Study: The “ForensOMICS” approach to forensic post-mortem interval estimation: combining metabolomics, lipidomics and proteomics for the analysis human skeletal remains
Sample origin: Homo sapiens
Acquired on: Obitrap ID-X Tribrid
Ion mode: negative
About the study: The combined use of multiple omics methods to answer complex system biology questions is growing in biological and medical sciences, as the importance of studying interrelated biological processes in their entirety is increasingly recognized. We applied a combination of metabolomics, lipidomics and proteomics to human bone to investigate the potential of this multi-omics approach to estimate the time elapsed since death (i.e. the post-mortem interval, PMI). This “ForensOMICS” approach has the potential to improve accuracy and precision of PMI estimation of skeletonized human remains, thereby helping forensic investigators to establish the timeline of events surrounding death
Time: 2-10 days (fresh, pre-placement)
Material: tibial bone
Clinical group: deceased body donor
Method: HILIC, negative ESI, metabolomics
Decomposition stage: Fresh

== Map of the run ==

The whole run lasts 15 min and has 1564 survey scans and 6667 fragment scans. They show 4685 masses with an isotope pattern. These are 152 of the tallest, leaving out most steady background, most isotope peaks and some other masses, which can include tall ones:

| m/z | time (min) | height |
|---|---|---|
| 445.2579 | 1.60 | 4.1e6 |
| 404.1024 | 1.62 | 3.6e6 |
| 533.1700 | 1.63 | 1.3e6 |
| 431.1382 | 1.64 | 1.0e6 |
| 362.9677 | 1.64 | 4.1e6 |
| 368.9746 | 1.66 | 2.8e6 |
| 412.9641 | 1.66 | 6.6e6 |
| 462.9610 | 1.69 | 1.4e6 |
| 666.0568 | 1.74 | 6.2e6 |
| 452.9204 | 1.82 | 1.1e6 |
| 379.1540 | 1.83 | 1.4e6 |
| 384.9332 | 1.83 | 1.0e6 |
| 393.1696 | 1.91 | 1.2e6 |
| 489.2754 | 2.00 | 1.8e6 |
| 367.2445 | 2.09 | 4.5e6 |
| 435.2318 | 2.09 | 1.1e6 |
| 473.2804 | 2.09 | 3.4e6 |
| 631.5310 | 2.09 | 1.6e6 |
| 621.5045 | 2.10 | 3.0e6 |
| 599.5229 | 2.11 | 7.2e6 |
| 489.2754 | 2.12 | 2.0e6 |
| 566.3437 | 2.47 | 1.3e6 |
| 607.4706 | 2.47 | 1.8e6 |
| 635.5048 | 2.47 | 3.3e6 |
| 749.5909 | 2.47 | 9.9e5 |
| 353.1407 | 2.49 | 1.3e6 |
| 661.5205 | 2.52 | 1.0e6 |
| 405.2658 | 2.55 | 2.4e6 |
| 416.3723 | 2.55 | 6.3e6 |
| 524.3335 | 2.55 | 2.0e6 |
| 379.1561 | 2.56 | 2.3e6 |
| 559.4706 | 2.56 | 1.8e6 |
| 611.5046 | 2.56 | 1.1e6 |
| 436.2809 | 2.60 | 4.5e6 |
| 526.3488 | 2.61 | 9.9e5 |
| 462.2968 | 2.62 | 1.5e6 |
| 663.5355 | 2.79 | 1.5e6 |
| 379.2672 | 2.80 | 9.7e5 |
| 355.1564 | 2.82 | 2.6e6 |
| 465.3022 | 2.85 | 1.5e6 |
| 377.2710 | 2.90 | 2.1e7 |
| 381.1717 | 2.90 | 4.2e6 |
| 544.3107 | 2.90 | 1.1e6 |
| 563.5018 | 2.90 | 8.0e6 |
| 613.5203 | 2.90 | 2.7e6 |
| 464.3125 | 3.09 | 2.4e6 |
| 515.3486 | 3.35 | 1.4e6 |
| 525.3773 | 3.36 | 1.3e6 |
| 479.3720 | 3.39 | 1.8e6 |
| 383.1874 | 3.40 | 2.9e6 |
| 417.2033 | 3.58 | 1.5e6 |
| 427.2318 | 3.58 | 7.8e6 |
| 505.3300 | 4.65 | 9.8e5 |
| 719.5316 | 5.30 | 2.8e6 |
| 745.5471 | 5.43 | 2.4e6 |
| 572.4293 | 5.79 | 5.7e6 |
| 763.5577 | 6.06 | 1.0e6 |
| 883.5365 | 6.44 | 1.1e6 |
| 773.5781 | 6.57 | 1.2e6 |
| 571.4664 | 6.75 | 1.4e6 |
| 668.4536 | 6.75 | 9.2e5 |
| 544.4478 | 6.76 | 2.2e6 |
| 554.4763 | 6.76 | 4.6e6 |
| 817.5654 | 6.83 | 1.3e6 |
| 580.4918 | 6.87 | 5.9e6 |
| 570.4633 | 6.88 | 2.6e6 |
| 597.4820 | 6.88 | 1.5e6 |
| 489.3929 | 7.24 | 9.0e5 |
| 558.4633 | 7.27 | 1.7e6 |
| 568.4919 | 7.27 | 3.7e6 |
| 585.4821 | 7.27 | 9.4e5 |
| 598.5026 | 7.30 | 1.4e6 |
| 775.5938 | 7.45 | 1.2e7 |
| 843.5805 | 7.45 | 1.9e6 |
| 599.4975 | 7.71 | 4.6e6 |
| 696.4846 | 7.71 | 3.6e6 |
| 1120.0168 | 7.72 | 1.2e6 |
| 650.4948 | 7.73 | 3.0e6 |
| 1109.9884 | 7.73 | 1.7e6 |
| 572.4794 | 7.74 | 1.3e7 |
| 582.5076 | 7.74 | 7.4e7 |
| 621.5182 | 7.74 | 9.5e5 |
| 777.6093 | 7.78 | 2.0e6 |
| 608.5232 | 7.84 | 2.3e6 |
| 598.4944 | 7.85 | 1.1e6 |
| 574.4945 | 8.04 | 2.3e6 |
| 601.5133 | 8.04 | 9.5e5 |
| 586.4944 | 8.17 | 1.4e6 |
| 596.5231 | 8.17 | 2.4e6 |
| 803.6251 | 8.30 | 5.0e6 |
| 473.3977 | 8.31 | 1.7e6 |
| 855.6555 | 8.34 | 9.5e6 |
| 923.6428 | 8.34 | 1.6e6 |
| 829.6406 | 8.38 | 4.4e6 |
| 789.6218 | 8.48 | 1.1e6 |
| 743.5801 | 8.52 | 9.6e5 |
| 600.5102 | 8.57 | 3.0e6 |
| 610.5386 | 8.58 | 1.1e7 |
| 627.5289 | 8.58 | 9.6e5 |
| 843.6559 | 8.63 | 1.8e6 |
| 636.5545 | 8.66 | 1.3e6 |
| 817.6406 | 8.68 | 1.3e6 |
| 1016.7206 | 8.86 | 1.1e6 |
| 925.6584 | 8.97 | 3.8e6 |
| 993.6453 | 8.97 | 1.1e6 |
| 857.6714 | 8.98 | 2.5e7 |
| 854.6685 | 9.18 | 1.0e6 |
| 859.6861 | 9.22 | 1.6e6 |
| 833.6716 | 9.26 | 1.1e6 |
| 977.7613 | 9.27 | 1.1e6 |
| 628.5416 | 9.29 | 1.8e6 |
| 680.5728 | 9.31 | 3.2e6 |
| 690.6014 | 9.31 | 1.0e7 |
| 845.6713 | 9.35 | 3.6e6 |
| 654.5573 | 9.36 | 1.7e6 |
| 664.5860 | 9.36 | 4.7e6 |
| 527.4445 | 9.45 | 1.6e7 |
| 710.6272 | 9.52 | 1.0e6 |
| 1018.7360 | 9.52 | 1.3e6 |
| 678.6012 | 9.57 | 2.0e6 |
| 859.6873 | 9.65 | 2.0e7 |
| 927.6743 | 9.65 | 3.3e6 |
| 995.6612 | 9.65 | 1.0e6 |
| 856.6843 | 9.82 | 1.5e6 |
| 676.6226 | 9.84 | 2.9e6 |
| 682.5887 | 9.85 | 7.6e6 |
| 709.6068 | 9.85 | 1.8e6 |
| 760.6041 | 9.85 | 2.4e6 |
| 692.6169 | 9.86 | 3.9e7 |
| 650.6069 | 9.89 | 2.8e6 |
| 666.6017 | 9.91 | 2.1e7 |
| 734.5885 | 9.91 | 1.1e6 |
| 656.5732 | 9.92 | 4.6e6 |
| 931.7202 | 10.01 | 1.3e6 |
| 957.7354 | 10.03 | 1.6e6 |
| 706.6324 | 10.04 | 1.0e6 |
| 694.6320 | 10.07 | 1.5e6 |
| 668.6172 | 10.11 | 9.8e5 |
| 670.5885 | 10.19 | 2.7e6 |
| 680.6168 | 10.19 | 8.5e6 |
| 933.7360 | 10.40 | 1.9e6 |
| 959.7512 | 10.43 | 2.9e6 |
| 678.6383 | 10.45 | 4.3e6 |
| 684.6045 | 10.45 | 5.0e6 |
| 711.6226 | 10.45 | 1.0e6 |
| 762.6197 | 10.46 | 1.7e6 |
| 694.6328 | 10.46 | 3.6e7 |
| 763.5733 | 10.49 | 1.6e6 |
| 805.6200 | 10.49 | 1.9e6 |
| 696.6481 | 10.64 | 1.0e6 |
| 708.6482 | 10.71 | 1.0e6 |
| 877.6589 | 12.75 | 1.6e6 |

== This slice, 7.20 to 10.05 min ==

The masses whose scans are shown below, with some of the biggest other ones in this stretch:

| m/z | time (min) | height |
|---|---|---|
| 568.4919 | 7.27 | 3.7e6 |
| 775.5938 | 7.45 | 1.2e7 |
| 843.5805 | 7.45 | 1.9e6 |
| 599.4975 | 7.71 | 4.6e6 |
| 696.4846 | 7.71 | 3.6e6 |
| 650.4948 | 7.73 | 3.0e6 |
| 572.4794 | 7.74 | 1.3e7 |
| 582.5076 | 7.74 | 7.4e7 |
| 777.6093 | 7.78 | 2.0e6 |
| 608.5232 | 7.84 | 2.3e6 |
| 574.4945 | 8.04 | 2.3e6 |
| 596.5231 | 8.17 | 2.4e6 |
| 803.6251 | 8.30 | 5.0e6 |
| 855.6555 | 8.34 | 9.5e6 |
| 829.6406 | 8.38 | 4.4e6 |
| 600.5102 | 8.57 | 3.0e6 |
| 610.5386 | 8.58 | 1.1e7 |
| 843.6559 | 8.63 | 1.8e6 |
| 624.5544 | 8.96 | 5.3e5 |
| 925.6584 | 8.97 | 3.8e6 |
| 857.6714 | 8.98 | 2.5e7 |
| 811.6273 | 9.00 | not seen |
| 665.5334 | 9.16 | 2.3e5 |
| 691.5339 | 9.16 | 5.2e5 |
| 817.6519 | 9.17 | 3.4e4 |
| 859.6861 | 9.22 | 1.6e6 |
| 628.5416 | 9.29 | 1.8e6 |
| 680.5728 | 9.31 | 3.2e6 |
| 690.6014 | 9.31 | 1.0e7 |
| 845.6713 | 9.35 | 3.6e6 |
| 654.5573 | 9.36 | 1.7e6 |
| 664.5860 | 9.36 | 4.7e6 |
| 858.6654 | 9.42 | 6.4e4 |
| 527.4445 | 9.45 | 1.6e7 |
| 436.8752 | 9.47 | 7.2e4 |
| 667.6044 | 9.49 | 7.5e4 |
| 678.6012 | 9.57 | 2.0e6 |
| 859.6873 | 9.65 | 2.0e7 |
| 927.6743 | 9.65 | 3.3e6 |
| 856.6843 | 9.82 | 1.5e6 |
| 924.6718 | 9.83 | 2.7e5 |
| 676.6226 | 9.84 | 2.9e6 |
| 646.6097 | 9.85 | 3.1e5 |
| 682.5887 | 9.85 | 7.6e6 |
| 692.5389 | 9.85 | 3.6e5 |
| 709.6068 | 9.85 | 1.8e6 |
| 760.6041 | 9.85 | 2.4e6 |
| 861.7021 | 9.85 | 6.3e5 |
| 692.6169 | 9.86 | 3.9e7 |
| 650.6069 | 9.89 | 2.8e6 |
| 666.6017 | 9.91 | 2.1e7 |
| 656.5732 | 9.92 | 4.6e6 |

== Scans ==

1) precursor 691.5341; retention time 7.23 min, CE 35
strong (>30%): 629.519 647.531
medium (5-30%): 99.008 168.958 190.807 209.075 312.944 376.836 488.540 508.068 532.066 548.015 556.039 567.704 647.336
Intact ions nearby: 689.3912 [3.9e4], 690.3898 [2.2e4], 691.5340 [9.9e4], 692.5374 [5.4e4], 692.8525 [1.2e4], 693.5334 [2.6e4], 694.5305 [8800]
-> Likely inorganic or metal-containing ion. This scan alone may not settle the call.

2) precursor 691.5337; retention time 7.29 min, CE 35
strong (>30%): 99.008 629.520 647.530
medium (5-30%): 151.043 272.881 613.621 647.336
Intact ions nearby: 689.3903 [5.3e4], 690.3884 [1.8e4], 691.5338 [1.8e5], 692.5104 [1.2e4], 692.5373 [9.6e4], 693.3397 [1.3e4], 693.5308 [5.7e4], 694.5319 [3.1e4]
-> Likely inorganic or metal-containing ion.

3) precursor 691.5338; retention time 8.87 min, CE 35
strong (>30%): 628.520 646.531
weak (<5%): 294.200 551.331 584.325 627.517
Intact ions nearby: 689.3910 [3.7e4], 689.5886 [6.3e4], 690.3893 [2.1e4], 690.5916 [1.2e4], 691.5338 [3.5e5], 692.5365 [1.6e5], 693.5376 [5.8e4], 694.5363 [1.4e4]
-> Tentative formulas, best first: C38H75O10- 0.36; C45H71O5- 0.10.

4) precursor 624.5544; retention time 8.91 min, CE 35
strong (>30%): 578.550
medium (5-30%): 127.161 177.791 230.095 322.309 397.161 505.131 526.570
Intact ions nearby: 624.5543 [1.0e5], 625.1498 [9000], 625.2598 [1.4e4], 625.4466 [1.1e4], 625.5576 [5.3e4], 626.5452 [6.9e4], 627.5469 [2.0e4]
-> Tentative composition C38H74NO5-.
Peak formulas, by exact mass: 322.309 = C21H40NO-; 578.550 = C37H72NO3- loss of CH2O2

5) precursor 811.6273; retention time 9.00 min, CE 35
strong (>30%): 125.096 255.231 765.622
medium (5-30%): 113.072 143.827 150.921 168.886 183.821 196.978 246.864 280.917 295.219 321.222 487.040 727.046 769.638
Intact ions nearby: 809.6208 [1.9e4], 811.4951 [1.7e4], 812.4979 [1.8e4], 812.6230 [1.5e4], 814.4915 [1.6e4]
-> The ion is C47H87O10-. This scan alone may not settle the call. Some main peaks are unassigned, so the spectrum may be mixed.

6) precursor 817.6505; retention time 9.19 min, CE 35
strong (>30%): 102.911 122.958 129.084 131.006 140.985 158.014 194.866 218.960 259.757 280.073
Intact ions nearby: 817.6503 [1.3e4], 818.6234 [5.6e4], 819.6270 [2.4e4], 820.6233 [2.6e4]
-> Tentative composition C50H89O8-. Another ion of the same compound would help confirm this. Some main peaks are unassigned, so the spectrum may be mixed.

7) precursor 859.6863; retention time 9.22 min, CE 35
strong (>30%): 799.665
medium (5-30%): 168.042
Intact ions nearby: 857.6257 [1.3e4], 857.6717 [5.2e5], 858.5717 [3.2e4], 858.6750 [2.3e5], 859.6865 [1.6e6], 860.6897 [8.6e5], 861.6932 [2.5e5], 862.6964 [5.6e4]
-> Probably SM 42:1;O2, C47H95N2O6P, as [M+HCOO]-.
Peak formulas, by exact mass: 168.042 = C4H11NO4P-; 799.665 = C46H92N2O6P- loss of C2H4O2

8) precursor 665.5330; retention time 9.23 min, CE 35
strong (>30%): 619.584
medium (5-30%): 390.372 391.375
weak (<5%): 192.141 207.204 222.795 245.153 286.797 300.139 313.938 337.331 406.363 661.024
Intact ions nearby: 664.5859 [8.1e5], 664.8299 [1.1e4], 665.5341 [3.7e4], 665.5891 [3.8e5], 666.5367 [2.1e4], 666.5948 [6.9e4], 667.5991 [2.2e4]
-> Tentative composition C38H72F3O5-. Another ion of the same compound would help confirm this. Some main peaks are unassigned, so the spectrum may be mixed. The spectrum may be mixed.

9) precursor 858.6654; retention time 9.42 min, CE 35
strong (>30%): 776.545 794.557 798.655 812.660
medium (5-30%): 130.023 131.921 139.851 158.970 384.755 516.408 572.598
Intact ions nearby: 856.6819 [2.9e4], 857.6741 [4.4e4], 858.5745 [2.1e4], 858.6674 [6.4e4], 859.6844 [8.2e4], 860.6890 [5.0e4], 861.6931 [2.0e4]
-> Tentative composition C48H92NO11-. This scan alone may not settle the call. Some main peaks are unassigned, so the spectrum may be mixed.

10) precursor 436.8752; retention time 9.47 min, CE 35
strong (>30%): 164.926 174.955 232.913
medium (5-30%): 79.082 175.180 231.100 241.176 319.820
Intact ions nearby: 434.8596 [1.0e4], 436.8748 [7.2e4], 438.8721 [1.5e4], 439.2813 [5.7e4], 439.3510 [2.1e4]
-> Likely inorganic or metal-containing ion.

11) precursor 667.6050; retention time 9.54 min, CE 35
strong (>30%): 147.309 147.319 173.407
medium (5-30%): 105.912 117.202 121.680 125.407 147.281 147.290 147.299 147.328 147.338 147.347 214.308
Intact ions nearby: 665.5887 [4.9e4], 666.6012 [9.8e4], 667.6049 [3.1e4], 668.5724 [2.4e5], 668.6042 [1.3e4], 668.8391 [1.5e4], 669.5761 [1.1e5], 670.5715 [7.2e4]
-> The ion is C41H80NO5-. The selected precursor is its M+1 isotope peak.

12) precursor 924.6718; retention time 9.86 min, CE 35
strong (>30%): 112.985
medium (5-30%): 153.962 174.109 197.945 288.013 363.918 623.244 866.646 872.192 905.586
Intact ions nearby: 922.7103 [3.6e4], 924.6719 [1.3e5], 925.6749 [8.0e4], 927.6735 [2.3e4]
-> The ion is C50H95NNaO12-. Another ion of the same compound would help confirm this.
Peak formulas, by exact mass: 112.985 = C2H2NaO4-

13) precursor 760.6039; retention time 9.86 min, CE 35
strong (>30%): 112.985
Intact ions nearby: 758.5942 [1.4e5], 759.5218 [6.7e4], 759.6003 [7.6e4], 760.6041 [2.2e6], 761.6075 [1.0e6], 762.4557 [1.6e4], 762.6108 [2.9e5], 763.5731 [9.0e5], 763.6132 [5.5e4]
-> A weak lead: Cer 42:2;O2, C42H81NO3, [M+CF3COO]-. Another ion of the same compound would help confirm this.
Peak formulas, by exact mass: 112.985 = C2F3O2-

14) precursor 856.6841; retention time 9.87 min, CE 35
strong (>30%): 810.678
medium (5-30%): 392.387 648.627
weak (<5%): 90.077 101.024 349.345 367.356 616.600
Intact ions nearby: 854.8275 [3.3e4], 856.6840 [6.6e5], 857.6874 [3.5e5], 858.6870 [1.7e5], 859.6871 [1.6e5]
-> The ion is C49H94NO10-.
Peak formulas, by exact mass: 392.387 = C26H50NO-; 648.627 = C42H82NO3-; 810.678 = C48H92NO8- loss of CH2O2

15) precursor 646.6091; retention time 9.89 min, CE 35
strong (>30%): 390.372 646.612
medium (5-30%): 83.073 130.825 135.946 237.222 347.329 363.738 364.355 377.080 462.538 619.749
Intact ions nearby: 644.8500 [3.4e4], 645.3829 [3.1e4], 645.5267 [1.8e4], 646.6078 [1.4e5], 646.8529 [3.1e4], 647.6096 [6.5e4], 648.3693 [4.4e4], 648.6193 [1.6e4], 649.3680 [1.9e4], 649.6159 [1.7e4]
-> Appears at about the same time as scan 13, and the two masses fit one molecule, C42H81NO3, as [M+CF3COO]- there and [M-H]- here. Probably Cer 42:2;O2, C42H81NO3, as [M-H]-.
Peak formulas, by exact mass: 237.222 = C16H29O-; 347.329 = C24H43O-; 364.355 = C24H46NO-; 390.372 = C26H48NO-; 646.612 = C42H80NO3- (precursor)

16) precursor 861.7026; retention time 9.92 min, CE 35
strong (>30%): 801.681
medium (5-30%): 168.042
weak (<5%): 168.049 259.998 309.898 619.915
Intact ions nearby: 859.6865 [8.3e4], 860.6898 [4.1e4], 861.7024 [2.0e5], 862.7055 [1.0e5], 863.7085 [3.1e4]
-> [M+HCOO]- of SM 42:0;O2, C47H97N2O6P (rule-based lipid annotation).
Peak formulas, by exact mass: 168.042 = C4H11NO4P-; 801.681 = C46H94N2O6P- loss of C2H4O2

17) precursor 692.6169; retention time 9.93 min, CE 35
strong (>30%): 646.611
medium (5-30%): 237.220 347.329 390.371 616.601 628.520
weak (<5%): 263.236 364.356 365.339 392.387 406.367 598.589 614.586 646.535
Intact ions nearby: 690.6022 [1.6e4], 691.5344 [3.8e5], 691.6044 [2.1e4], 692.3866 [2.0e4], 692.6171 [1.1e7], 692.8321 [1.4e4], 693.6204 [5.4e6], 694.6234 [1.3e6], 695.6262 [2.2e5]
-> Comes out with scan 15, and the two masses fit one molecule, C42H81NO3, as [M-H]- there and [M+HCOO]- here. The ion is then C43H82NO5-.
Peak formulas, by exact mass: 237.220 = C16H29O-; 263.236 = C18H31O-; 347.329 = C24H43O-; 390.371 = C26H48NO-; 598.589 = C41H76NO- loss of C2H6O4; 616.601 = C41H78NO2- loss of C2H4O3; 646.611 = C42H80NO3- loss of CH2O2

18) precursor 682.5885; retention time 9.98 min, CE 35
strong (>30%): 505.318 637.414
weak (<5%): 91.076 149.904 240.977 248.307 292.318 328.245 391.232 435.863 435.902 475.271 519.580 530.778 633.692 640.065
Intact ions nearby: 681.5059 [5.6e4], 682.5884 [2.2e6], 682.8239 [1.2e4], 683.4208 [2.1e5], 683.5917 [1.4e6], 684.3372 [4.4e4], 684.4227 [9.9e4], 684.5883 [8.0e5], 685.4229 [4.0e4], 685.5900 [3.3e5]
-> Comes out with scan 15, and the two masses fit one molecule, C42H81NO3, as [M-H]- there and [M+Cl]- here. That would make the ion C42H81ClNO3-.

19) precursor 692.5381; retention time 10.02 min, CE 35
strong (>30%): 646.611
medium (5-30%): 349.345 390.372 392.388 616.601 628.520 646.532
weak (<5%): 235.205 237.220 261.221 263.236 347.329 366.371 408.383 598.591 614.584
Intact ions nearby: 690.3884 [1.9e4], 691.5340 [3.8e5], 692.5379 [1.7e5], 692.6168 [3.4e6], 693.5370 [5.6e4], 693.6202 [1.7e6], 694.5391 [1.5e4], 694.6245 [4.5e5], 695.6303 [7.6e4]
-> Likely inorganic or metal-containing ion. This scan alone may not settle the call. The spectrum may be mixed.

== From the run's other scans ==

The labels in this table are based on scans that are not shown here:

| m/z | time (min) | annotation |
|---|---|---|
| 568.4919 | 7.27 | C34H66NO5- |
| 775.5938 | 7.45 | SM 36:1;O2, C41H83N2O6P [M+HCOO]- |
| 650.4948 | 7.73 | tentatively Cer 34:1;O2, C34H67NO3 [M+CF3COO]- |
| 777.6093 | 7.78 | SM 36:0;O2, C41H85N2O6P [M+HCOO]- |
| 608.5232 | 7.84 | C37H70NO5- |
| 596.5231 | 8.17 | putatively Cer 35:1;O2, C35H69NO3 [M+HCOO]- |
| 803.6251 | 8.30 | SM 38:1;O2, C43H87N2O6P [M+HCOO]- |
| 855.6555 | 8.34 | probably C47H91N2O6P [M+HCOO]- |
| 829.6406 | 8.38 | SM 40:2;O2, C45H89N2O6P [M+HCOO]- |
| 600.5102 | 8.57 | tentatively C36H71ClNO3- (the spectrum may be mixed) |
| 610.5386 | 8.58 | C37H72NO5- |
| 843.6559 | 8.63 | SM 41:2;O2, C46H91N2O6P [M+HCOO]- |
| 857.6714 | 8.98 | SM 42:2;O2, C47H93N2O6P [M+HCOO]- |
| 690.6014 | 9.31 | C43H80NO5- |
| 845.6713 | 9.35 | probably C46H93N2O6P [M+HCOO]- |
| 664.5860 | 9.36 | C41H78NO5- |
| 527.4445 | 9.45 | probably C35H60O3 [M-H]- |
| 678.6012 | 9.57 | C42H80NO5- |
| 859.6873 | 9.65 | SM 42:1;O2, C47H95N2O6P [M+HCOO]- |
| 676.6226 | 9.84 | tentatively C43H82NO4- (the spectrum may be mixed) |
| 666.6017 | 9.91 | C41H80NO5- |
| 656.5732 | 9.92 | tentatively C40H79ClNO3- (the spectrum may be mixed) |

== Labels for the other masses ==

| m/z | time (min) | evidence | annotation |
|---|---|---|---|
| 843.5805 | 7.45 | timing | probably [M+HCOO+HCOONa]- of the molecule that gives 775.5938 (SM 36:1;O2) |
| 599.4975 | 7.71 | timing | probably [M+NO3]- of the molecule that gives 650.4948 (tentatively Cer 34:1;O2) |
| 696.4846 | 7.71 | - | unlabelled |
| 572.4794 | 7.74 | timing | probably [M+Cl]- of the molecule that gives 650.4948 (tentatively Cer 34:1;O2) |
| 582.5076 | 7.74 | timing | probably [M+HCOO]- of the molecule that gives 650.4948 (tentatively Cer 34:1;O2) |
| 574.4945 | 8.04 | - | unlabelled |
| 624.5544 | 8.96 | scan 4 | tentatively C38H74NO5- |
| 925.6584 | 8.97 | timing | probably [M+HCOO+HCOONa]- of the molecule that gives 857.6714 (SM 42:2;O2) |
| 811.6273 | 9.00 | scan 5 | probably C47H87O10- (the spectrum may be mixed) (not in the survey scan, so doubtful) |
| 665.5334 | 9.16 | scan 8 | tentatively C38H72F3O5- (the spectrum may be mixed) |
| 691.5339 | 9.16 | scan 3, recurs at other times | unlabelled (perhaps background, or a peak's tail) |
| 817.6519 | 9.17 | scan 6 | tentatively C50H89O8- (the spectrum may be mixed) |
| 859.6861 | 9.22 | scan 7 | likely SM 42:1;O2, C47H95N2O6P [M+HCOO]- |
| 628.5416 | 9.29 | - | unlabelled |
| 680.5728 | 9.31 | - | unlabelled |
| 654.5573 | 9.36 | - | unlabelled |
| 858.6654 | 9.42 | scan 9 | tentatively C48H92NO11- (the spectrum may be mixed) |
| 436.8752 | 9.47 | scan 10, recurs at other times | probably an inorganic or metal-containing ion (perhaps background, or a peak's tail) |
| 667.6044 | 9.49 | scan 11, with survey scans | probably an isotope peak of 666.6004 |
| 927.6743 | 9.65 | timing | probably [M+HCOO+HCOONa]- of the molecule that gives 859.6873 (SM 42:1;O2) |
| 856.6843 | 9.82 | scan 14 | C49H94NO10- |
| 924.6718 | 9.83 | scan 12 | probably C50H95NNaO12- |
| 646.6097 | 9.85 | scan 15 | likely Cer 42:2;O2, C42H81NO3 [M-H]- |
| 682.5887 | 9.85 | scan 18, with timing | probably [M+Cl]- of the molecule that gives 646.6097 (likely Cer 42:2;O2) |
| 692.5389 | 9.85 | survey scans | probably an isotope peak of 691.5339 |
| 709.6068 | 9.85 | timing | probably [M+NO3]- of the molecule that gives 646.6097 (likely Cer 42:2;O2) |
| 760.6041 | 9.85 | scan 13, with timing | probably [M+CF3COO]- of the molecule that gives 646.6097 (likely Cer 42:2;O2) |
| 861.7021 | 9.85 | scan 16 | SM 42:0;O2, C47H97N2O6P [M+HCOO]- |
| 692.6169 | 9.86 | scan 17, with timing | probably [M+HCOO]- of the molecule that gives 646.6097 (likely Cer 42:2;O2) |
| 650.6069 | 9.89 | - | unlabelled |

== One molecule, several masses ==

- At 7.45 min, 2 masses probably come from one molecule, SM 36:1;O2 (C41H83N2O6P): 775.5938 [M+HCOO]- and 843.5805 [M+HCOO+HCOONa]-.
- At 7.73 min, 4 masses probably come from one molecule, tentatively Cer 34:1;O2 (C34H67NO3): 650.4948 [M+CF3COO]-, 582.5076 [M+HCOO]-, 572.4794 [M+Cl]- and 599.4975 [M+NO3]-.
- At 8.98 min, 2 masses probably come from one molecule, SM 42:2;O2 (C47H93N2O6P): 857.6714 [M+HCOO]- and 925.6584 [M+HCOO+HCOONa]-.
- At 9.65 min, 2 masses probably come from one molecule, SM 42:1;O2 (C47H95N2O6P): 859.6873 [M+HCOO]- and 927.6743 [M+HCOO+HCOONa]-.
- At 9.85 min, 5 masses probably come from one molecule, likely Cer 42:2;O2 (C42H81NO3): 646.6097 [M-H]-, 692.6169 [M+HCOO]-, 682.5887 [M+Cl]-, 709.6068 [M+NO3]- and 760.6041 [M+CF3COO]-.